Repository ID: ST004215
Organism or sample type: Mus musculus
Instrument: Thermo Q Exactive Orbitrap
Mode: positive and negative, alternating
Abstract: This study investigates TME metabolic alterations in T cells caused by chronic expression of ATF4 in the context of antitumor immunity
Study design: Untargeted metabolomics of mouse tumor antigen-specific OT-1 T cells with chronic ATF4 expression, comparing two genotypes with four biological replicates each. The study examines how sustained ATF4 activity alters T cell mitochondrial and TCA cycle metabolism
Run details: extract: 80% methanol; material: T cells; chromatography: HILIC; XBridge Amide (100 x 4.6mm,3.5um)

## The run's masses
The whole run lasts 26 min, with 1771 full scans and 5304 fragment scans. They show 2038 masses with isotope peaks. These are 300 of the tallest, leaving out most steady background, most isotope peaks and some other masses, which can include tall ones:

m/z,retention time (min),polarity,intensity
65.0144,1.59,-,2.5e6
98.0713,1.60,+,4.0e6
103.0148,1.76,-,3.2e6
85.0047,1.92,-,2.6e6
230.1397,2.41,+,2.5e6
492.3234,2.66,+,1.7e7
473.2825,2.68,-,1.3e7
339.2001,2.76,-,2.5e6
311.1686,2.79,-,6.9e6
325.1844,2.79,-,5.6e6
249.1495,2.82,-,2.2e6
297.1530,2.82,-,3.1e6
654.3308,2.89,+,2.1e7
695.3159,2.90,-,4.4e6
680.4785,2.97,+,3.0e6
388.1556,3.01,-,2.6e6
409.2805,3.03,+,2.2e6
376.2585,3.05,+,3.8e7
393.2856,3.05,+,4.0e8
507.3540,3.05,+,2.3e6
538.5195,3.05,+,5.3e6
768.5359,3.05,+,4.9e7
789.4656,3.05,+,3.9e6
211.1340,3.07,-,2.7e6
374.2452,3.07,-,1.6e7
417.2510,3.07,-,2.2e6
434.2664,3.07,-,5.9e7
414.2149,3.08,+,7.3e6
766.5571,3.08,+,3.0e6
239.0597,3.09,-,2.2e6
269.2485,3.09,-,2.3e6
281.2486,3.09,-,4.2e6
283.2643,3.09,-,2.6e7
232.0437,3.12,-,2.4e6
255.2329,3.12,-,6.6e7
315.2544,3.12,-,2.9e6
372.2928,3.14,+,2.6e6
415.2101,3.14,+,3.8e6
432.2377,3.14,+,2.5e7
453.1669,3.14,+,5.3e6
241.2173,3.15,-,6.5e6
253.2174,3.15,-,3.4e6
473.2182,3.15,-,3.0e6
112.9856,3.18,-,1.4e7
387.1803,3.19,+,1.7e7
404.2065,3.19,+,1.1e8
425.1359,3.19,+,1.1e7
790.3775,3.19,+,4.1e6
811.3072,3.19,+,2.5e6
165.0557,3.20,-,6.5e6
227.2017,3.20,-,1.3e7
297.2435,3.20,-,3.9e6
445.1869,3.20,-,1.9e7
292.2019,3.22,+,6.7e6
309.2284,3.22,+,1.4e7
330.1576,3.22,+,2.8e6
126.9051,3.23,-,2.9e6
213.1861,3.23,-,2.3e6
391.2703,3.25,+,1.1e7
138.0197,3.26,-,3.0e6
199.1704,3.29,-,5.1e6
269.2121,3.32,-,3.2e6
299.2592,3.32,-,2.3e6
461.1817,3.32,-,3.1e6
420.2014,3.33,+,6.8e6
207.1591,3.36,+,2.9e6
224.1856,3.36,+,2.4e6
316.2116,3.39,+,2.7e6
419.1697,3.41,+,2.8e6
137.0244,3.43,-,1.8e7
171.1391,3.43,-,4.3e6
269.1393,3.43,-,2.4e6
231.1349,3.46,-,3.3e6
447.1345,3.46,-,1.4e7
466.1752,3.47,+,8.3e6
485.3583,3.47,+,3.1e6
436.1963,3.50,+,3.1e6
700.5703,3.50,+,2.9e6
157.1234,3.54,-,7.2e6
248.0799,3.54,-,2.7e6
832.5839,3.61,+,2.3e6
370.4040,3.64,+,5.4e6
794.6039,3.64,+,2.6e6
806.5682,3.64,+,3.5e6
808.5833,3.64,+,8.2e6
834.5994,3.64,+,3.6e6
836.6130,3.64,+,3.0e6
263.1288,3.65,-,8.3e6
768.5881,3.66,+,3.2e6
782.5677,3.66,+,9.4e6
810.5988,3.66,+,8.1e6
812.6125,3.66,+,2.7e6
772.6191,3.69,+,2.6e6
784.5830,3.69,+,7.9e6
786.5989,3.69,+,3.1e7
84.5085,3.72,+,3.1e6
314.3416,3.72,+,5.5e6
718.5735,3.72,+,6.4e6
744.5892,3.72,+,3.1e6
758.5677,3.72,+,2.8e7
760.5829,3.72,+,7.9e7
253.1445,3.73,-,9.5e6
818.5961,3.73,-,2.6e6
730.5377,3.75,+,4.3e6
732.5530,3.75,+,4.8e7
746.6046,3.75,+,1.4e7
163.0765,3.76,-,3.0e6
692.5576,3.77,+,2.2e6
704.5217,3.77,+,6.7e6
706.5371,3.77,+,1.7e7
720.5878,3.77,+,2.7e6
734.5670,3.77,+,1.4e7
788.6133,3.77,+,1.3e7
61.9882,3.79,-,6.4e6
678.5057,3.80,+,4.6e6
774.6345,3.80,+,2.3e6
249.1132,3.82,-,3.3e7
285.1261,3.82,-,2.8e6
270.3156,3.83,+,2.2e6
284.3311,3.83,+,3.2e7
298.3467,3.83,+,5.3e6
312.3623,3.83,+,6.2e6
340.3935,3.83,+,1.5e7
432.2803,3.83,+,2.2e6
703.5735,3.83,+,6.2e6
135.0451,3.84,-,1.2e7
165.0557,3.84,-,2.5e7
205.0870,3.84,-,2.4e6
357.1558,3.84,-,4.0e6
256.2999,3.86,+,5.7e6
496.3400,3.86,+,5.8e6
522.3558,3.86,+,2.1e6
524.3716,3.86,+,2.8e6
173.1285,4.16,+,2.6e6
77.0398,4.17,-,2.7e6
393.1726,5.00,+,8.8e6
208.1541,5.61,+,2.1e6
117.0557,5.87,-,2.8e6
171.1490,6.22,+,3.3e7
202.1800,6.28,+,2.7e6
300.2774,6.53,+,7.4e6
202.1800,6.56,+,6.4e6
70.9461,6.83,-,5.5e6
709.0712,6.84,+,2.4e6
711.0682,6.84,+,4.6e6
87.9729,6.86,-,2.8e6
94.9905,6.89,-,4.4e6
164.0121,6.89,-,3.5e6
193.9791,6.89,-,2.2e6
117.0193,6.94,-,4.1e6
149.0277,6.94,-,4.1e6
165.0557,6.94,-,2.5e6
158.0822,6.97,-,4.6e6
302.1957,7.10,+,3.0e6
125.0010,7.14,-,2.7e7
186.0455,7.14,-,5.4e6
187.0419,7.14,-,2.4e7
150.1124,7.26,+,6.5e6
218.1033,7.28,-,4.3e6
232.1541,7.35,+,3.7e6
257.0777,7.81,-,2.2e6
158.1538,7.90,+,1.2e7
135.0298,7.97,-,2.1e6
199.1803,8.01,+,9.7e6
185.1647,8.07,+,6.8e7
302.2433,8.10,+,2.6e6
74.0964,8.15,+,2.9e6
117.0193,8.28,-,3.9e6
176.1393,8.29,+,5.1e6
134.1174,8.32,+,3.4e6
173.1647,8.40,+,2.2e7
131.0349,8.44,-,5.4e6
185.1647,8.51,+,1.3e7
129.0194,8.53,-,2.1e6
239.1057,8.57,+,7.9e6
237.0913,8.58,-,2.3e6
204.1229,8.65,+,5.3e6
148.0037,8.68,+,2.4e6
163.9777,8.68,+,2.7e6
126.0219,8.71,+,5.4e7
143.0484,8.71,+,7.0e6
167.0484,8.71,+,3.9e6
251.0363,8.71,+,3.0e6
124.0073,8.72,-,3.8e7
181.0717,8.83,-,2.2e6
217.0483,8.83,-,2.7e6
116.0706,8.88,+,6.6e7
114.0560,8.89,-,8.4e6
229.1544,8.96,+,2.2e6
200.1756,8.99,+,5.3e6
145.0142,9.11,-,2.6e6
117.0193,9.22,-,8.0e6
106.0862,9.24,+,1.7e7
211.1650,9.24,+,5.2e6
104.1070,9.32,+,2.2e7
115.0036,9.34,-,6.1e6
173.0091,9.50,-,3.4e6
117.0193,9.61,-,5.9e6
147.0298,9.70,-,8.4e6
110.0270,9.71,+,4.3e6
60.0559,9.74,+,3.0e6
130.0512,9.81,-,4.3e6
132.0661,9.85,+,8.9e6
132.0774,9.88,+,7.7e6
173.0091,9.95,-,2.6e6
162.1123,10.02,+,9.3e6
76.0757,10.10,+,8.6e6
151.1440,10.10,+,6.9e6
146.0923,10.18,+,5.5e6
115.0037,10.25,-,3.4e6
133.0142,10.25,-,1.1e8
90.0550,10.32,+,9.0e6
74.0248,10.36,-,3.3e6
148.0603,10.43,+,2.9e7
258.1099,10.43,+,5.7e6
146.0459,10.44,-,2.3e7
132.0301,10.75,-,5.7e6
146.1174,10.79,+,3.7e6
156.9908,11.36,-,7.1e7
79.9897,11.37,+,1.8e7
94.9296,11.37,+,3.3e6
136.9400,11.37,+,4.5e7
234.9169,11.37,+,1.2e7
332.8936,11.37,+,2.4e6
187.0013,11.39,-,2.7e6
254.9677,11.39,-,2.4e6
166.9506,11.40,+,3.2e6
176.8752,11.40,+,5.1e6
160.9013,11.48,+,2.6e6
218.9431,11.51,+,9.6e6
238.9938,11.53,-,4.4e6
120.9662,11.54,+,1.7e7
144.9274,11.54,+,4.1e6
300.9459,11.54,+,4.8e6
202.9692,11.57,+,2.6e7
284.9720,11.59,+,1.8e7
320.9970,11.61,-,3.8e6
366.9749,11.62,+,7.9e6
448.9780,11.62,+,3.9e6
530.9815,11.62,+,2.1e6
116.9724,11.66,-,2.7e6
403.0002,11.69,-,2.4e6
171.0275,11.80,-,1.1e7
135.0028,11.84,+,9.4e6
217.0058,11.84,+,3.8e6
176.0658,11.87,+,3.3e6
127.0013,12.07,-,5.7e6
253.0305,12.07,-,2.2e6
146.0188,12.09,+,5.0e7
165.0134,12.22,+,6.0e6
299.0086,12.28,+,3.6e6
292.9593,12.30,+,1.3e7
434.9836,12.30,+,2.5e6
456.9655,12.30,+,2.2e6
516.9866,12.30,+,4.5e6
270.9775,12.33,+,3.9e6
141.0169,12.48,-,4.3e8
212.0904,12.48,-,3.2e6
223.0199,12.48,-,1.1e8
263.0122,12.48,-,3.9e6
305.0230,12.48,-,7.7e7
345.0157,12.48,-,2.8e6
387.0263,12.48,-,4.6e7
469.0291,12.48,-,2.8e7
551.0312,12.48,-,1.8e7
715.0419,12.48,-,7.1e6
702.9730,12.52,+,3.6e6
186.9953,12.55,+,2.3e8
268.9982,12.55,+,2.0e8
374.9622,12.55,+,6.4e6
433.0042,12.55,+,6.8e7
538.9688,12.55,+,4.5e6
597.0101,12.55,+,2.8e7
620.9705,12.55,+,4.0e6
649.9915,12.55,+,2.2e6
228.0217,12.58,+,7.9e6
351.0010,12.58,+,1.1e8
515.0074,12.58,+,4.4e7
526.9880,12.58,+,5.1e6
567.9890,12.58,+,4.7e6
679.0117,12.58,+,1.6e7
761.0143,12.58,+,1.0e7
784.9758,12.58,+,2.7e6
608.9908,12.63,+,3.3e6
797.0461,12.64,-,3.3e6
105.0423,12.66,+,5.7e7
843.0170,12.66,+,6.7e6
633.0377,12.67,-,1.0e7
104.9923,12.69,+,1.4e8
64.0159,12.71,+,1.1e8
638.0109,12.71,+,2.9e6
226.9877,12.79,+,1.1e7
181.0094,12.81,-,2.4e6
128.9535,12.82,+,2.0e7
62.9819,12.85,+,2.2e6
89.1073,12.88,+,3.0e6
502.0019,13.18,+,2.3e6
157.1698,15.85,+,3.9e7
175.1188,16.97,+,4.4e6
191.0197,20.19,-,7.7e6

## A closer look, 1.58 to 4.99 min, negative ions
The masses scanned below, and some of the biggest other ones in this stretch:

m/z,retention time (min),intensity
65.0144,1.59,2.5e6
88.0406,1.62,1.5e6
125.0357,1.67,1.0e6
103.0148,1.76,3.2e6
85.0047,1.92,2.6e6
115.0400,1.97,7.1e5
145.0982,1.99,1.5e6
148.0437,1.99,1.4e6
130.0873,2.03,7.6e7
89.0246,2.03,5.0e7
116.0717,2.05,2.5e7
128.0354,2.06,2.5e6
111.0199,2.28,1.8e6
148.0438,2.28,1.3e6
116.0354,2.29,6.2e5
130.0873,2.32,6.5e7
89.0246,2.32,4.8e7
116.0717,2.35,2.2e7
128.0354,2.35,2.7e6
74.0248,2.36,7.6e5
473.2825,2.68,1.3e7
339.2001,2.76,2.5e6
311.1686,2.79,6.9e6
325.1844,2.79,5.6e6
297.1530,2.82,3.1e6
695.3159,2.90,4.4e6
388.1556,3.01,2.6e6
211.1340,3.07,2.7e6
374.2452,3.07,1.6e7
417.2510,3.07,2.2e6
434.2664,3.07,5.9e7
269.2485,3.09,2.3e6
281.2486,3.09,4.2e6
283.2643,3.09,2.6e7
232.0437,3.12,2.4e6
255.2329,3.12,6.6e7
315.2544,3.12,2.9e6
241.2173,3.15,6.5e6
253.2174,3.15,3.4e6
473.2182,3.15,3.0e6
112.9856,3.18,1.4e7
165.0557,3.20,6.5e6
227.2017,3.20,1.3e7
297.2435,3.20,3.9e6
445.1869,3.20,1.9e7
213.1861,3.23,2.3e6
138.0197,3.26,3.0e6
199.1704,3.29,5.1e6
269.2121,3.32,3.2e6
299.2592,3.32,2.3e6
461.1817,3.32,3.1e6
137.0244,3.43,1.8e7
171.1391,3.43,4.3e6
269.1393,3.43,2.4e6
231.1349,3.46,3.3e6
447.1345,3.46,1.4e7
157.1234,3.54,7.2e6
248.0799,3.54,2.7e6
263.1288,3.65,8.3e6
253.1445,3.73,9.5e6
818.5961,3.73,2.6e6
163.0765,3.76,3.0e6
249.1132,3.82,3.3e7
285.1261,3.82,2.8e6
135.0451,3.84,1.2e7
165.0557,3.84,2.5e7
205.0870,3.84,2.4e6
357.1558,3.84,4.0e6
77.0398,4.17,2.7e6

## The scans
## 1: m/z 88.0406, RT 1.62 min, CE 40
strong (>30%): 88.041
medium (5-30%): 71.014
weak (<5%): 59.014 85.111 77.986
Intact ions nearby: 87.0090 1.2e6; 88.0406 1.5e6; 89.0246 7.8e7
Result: Ion C3H6NO2-, likely [M-H]- of C3H7NO2; structure open.
Annotated peaks: 88.041: C3H6NO2- precursor | 71.014: C3H3O2- | 59.014: C2H3O2-
Structure candidates for C3H7NO2 [M-H]-, most likely first: 0.48 beta-Alanine, NCCC(=O)O | 0.52 other

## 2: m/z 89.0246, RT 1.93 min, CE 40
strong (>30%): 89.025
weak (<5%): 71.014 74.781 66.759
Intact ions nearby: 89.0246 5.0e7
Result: Ion formula C3H5O3-; adduct and structure open. This scan alone may not settle the call.

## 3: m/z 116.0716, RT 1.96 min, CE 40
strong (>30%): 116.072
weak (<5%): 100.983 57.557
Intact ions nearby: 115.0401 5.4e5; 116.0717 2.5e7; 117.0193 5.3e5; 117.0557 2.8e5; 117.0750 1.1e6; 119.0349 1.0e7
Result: Tentative composition C5H10NO2-. This scan alone may not settle the call.

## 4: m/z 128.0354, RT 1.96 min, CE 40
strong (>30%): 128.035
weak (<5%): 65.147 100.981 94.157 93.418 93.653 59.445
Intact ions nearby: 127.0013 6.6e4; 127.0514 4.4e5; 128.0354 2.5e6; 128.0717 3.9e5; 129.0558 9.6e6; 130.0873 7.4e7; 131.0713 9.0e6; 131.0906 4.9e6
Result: Ion formula C5H6NO3-; adduct and structure open. This scan alone may not settle the call.

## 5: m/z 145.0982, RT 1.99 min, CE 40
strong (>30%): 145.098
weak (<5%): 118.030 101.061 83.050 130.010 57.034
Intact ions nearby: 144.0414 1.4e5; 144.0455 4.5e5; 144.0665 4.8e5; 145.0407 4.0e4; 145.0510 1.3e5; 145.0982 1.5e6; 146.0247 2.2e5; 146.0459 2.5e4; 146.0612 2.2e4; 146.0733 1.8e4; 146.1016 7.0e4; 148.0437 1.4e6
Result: Ion C6H13N2O2-, likely [M-H]- of C6H14N2O2; structure open.
Annotated peaks: 145.098: C6H13N2O2- precursor | 101.061: C5H9O2- | 83.050: C5H7O- | 57.034: C3H5O-
Structure candidates for C6H14N2O2 [M-H]-, most likely first: 0.14 2-(hydrazinylmethyl)-3-methylbutanoic acid, CC(C)C(CNN)C(=O)O | 0.06 2-(hydrazinylmethyl)pentanoic acid, CCCC(CNN)C(=O)O | 0.80 other

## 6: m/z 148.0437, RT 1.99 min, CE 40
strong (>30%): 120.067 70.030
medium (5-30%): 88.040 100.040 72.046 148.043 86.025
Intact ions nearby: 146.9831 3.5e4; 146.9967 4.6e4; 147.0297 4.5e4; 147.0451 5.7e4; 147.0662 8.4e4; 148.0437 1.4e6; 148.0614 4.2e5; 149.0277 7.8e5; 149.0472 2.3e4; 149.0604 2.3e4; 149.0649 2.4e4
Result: Ion formula C5H10NO2S-; adduct and structure open. Likely class: Carboxylic acids and derivatives.
Annotated peaks: 148.043: C5H10NO2S- precursor | 100.040: C4H6NO2- | 88.040: C3H6NO2- | 86.025: C3H4NO2- | 72.046: C3H6NO- | 70.030: C3H4NO-

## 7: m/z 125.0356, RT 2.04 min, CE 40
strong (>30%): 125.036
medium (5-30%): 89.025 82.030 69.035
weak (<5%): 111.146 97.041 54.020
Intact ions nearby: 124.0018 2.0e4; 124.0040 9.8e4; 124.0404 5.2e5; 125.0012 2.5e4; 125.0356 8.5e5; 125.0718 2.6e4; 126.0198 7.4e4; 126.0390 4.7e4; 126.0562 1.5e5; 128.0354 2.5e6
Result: Ion C5H5N2O2-, likely [M-H]- of C5H6N2O2; structure open.

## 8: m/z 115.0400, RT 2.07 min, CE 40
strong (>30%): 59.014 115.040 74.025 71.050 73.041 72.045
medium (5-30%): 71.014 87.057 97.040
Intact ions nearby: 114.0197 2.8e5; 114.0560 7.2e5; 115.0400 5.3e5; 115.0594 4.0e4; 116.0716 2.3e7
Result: Ion C5H7O3-, likely [M-H]- of C5H8O3; structure open.

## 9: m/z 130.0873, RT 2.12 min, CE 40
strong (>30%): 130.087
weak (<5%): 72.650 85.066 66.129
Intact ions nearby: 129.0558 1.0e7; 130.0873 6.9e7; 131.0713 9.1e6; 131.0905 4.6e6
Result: Ion formula C6H12NO2-; adduct and structure open. This scan alone may not settle the call.

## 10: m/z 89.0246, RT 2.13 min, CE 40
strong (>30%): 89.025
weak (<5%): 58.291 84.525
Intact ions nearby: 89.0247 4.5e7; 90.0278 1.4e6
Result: Ion formula C3H5O3-; adduct and structure open. This scan alone may not settle the call.

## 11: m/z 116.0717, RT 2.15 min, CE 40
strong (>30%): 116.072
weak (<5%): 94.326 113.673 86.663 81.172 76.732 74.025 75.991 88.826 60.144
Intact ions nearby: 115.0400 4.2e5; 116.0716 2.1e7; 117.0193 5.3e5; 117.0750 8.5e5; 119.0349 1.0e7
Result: Ion formula C5H10NO2-; adduct and structure open. This scan alone may not settle the call.

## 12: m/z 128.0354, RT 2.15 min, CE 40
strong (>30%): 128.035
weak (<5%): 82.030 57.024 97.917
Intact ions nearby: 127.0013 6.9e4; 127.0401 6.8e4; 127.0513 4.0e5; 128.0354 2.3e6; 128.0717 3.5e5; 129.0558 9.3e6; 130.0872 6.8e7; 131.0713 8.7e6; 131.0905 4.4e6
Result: Ion formula C5H6NO3-; adduct and structure open.

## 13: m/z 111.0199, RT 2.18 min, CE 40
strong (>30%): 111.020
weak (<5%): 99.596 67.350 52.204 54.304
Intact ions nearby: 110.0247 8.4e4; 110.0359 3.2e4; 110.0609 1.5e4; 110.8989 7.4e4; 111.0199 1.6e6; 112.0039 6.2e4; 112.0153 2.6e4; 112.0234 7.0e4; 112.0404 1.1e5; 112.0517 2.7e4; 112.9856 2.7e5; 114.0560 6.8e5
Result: Ion formula C4H3N2O2-; adduct and structure open. This scan alone may not settle the call.

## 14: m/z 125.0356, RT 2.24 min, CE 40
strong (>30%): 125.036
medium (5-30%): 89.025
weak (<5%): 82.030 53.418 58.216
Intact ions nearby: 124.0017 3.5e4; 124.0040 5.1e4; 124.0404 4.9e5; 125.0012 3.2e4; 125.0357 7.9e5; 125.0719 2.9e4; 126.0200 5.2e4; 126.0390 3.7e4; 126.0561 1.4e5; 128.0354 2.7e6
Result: Ion formula C5H5N2O2-; adduct and structure open. This scan alone may not settle the call.

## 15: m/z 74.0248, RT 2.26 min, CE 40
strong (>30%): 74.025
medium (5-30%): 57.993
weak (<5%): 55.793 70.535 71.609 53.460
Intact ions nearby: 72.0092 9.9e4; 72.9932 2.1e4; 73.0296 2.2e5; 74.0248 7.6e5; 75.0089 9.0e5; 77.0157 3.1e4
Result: Likely Acetohydroxamic acid, CC(=O)NO (C2H5NO2, [M-H]-). This scan alone may not settle the call.
Annotated peaks: 74.025: C2H4NO2- precursor | 57.993: CNO2-
Structure candidates for C2H5NO2 [M-H]-, most likely first: 0.75 Acetohydroxamic acid, CC(=O)NO | 0.25 other

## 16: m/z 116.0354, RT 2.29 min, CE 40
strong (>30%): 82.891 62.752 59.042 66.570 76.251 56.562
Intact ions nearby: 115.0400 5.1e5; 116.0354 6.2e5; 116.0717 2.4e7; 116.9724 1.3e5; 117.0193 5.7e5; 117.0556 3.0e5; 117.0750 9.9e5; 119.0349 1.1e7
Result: Ion formula C4H6NO3-; adduct and structure open. This scan alone may not settle the call. The spectrum may be mixed.

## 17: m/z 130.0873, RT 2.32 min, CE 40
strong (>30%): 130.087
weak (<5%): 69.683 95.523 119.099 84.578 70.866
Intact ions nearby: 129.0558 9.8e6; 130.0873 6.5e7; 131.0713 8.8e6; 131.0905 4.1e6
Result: Tentative composition C6H12NO2-. This scan alone may not settle the call.

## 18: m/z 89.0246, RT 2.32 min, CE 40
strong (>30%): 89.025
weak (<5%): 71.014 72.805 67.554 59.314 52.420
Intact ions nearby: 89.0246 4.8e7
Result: Ion formula C3H5O3-; adduct and structure open. Possibly formed in the source.

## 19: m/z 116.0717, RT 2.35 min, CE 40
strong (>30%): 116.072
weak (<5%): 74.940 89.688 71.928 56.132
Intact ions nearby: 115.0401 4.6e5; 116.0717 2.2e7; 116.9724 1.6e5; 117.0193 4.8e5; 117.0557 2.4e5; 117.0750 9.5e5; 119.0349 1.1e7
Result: Ion formula C5H10NO2-; adduct and structure open. This scan alone may not settle the call.

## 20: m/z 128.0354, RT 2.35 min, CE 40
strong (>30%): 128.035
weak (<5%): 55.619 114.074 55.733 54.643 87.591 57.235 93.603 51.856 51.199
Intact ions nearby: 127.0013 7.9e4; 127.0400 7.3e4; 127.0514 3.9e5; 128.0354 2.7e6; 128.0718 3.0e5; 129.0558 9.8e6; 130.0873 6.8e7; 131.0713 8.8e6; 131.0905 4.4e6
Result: Ion formula C5H6NO3-; adduct and structure open. This scan alone may not settle the call.

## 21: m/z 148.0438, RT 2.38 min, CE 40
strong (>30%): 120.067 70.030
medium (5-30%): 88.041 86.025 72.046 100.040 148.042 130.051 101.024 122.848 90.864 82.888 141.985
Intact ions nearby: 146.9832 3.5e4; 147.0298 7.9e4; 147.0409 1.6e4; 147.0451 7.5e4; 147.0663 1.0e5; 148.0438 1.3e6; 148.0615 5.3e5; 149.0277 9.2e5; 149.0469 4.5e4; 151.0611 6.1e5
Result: Ion formula C5H10NO2S-; adduct and structure open.
Annotated peaks: 148.042: C5H10NO2S- precursor | 100.040: C4H6NO2- | 88.041: C3H6NO2- | 86.025: C3H4NO2- | 72.046: C3H6NO- | 70.030: C3H4NO-

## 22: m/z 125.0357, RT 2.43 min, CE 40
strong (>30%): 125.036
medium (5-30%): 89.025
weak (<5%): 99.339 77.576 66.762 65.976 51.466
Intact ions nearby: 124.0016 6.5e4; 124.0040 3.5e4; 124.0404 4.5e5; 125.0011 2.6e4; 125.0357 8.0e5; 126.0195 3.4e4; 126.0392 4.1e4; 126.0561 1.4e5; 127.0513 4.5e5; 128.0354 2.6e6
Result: Ion formula C5H5N2O2-; adduct and structure open. This scan alone may not settle the call.

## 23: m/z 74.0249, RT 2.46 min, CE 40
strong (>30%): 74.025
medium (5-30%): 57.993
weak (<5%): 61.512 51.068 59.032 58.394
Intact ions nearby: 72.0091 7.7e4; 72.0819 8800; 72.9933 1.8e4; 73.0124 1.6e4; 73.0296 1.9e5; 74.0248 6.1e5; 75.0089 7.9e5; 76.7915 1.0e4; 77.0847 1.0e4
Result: [M-H]- of C2H5NO2; best candidate, uncertain: Acetohydroxamic acid, CC(=O)NO. Likely class: Carboxylic acids and derivatives.
Annotated peaks: 74.025: C2H4NO2- precursor | 57.993: CNO2-
Structure candidates for C2H5NO2 [M-H]-, most likely first: 0.54 Acetohydroxamic acid, CC(=O)NO | 0.46 other

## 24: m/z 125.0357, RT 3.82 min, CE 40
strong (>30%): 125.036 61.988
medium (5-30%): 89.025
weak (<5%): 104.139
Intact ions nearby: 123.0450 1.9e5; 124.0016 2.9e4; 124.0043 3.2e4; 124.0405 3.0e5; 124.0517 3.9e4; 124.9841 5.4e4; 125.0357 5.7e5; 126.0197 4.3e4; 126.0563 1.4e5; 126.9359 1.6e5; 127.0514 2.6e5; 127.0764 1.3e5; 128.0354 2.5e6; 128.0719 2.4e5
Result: Tentative composition C5H5N2O2-. This scan alone may not settle the call.

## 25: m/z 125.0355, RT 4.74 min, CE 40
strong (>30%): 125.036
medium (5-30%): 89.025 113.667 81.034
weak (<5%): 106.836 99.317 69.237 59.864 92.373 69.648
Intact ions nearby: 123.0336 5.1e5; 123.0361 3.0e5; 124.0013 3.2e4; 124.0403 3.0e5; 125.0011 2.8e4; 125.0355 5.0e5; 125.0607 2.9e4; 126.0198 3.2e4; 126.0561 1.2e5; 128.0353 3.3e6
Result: Tentative composition C5H5N2O2-.

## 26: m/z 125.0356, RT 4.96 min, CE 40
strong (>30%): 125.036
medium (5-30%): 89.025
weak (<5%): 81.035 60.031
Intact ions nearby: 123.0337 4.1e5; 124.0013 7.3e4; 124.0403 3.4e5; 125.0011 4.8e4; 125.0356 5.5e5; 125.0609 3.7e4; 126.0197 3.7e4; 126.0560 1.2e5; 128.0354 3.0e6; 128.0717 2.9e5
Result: Ion C5H5N2O2-, likely [M-H]- of C5H6N2O2; structure open.

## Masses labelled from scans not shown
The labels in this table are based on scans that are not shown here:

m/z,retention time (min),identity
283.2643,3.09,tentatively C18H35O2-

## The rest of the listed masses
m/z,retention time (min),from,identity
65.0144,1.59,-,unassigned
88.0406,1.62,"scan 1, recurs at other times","probably C3H7NO2 [M-H]- (perhaps background, or a peak's tail)"
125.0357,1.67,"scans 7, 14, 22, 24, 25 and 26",probably C5H6N2O2 [M-H]-
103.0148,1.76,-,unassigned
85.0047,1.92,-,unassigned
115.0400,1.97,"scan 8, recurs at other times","probably C5H8O3 [M-H]- (perhaps background, or a peak's tail)"
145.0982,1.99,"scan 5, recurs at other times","probably C6H14N2O2 [M-H]- (perhaps background, or a peak's tail)"
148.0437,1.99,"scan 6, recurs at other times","C5H10NO2S- (perhaps background, or a peak's tail)"
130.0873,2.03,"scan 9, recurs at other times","probably C6H12NO2- (perhaps background, or a peak's tail)"
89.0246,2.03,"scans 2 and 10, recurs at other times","probably C3H5O3- (perhaps background, or a peak's tail)"
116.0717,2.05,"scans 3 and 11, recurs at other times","tentatively C5H10NO2- (perhaps background, or a peak's tail)"
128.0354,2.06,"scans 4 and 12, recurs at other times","probably C5H6NO3- (perhaps background, or a peak's tail)"
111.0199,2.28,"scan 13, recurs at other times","probably C4H3N2O2- (perhaps background, or a peak's tail)"
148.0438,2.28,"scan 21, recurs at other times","C5H10NO2S- (perhaps background, or a peak's tail)"
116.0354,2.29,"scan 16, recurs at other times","probably C4H6NO3- (the spectrum may be mixed) (perhaps background, or a peak's tail)"
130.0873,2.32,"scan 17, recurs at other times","tentatively C6H12NO2- (perhaps background, or a peak's tail)"
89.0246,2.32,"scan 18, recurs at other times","probably C3H5O3- (perhaps background, or a peak's tail)"
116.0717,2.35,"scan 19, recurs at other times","probably C5H10NO2- (perhaps background, or a peak's tail)"
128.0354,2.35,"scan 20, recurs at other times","probably C5H6NO3- (perhaps background, or a peak's tail)"
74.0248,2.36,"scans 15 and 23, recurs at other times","likely Acetohydroxamic acid, C2H5NO2 [M-H]- (perhaps background, or a peak's tail)"
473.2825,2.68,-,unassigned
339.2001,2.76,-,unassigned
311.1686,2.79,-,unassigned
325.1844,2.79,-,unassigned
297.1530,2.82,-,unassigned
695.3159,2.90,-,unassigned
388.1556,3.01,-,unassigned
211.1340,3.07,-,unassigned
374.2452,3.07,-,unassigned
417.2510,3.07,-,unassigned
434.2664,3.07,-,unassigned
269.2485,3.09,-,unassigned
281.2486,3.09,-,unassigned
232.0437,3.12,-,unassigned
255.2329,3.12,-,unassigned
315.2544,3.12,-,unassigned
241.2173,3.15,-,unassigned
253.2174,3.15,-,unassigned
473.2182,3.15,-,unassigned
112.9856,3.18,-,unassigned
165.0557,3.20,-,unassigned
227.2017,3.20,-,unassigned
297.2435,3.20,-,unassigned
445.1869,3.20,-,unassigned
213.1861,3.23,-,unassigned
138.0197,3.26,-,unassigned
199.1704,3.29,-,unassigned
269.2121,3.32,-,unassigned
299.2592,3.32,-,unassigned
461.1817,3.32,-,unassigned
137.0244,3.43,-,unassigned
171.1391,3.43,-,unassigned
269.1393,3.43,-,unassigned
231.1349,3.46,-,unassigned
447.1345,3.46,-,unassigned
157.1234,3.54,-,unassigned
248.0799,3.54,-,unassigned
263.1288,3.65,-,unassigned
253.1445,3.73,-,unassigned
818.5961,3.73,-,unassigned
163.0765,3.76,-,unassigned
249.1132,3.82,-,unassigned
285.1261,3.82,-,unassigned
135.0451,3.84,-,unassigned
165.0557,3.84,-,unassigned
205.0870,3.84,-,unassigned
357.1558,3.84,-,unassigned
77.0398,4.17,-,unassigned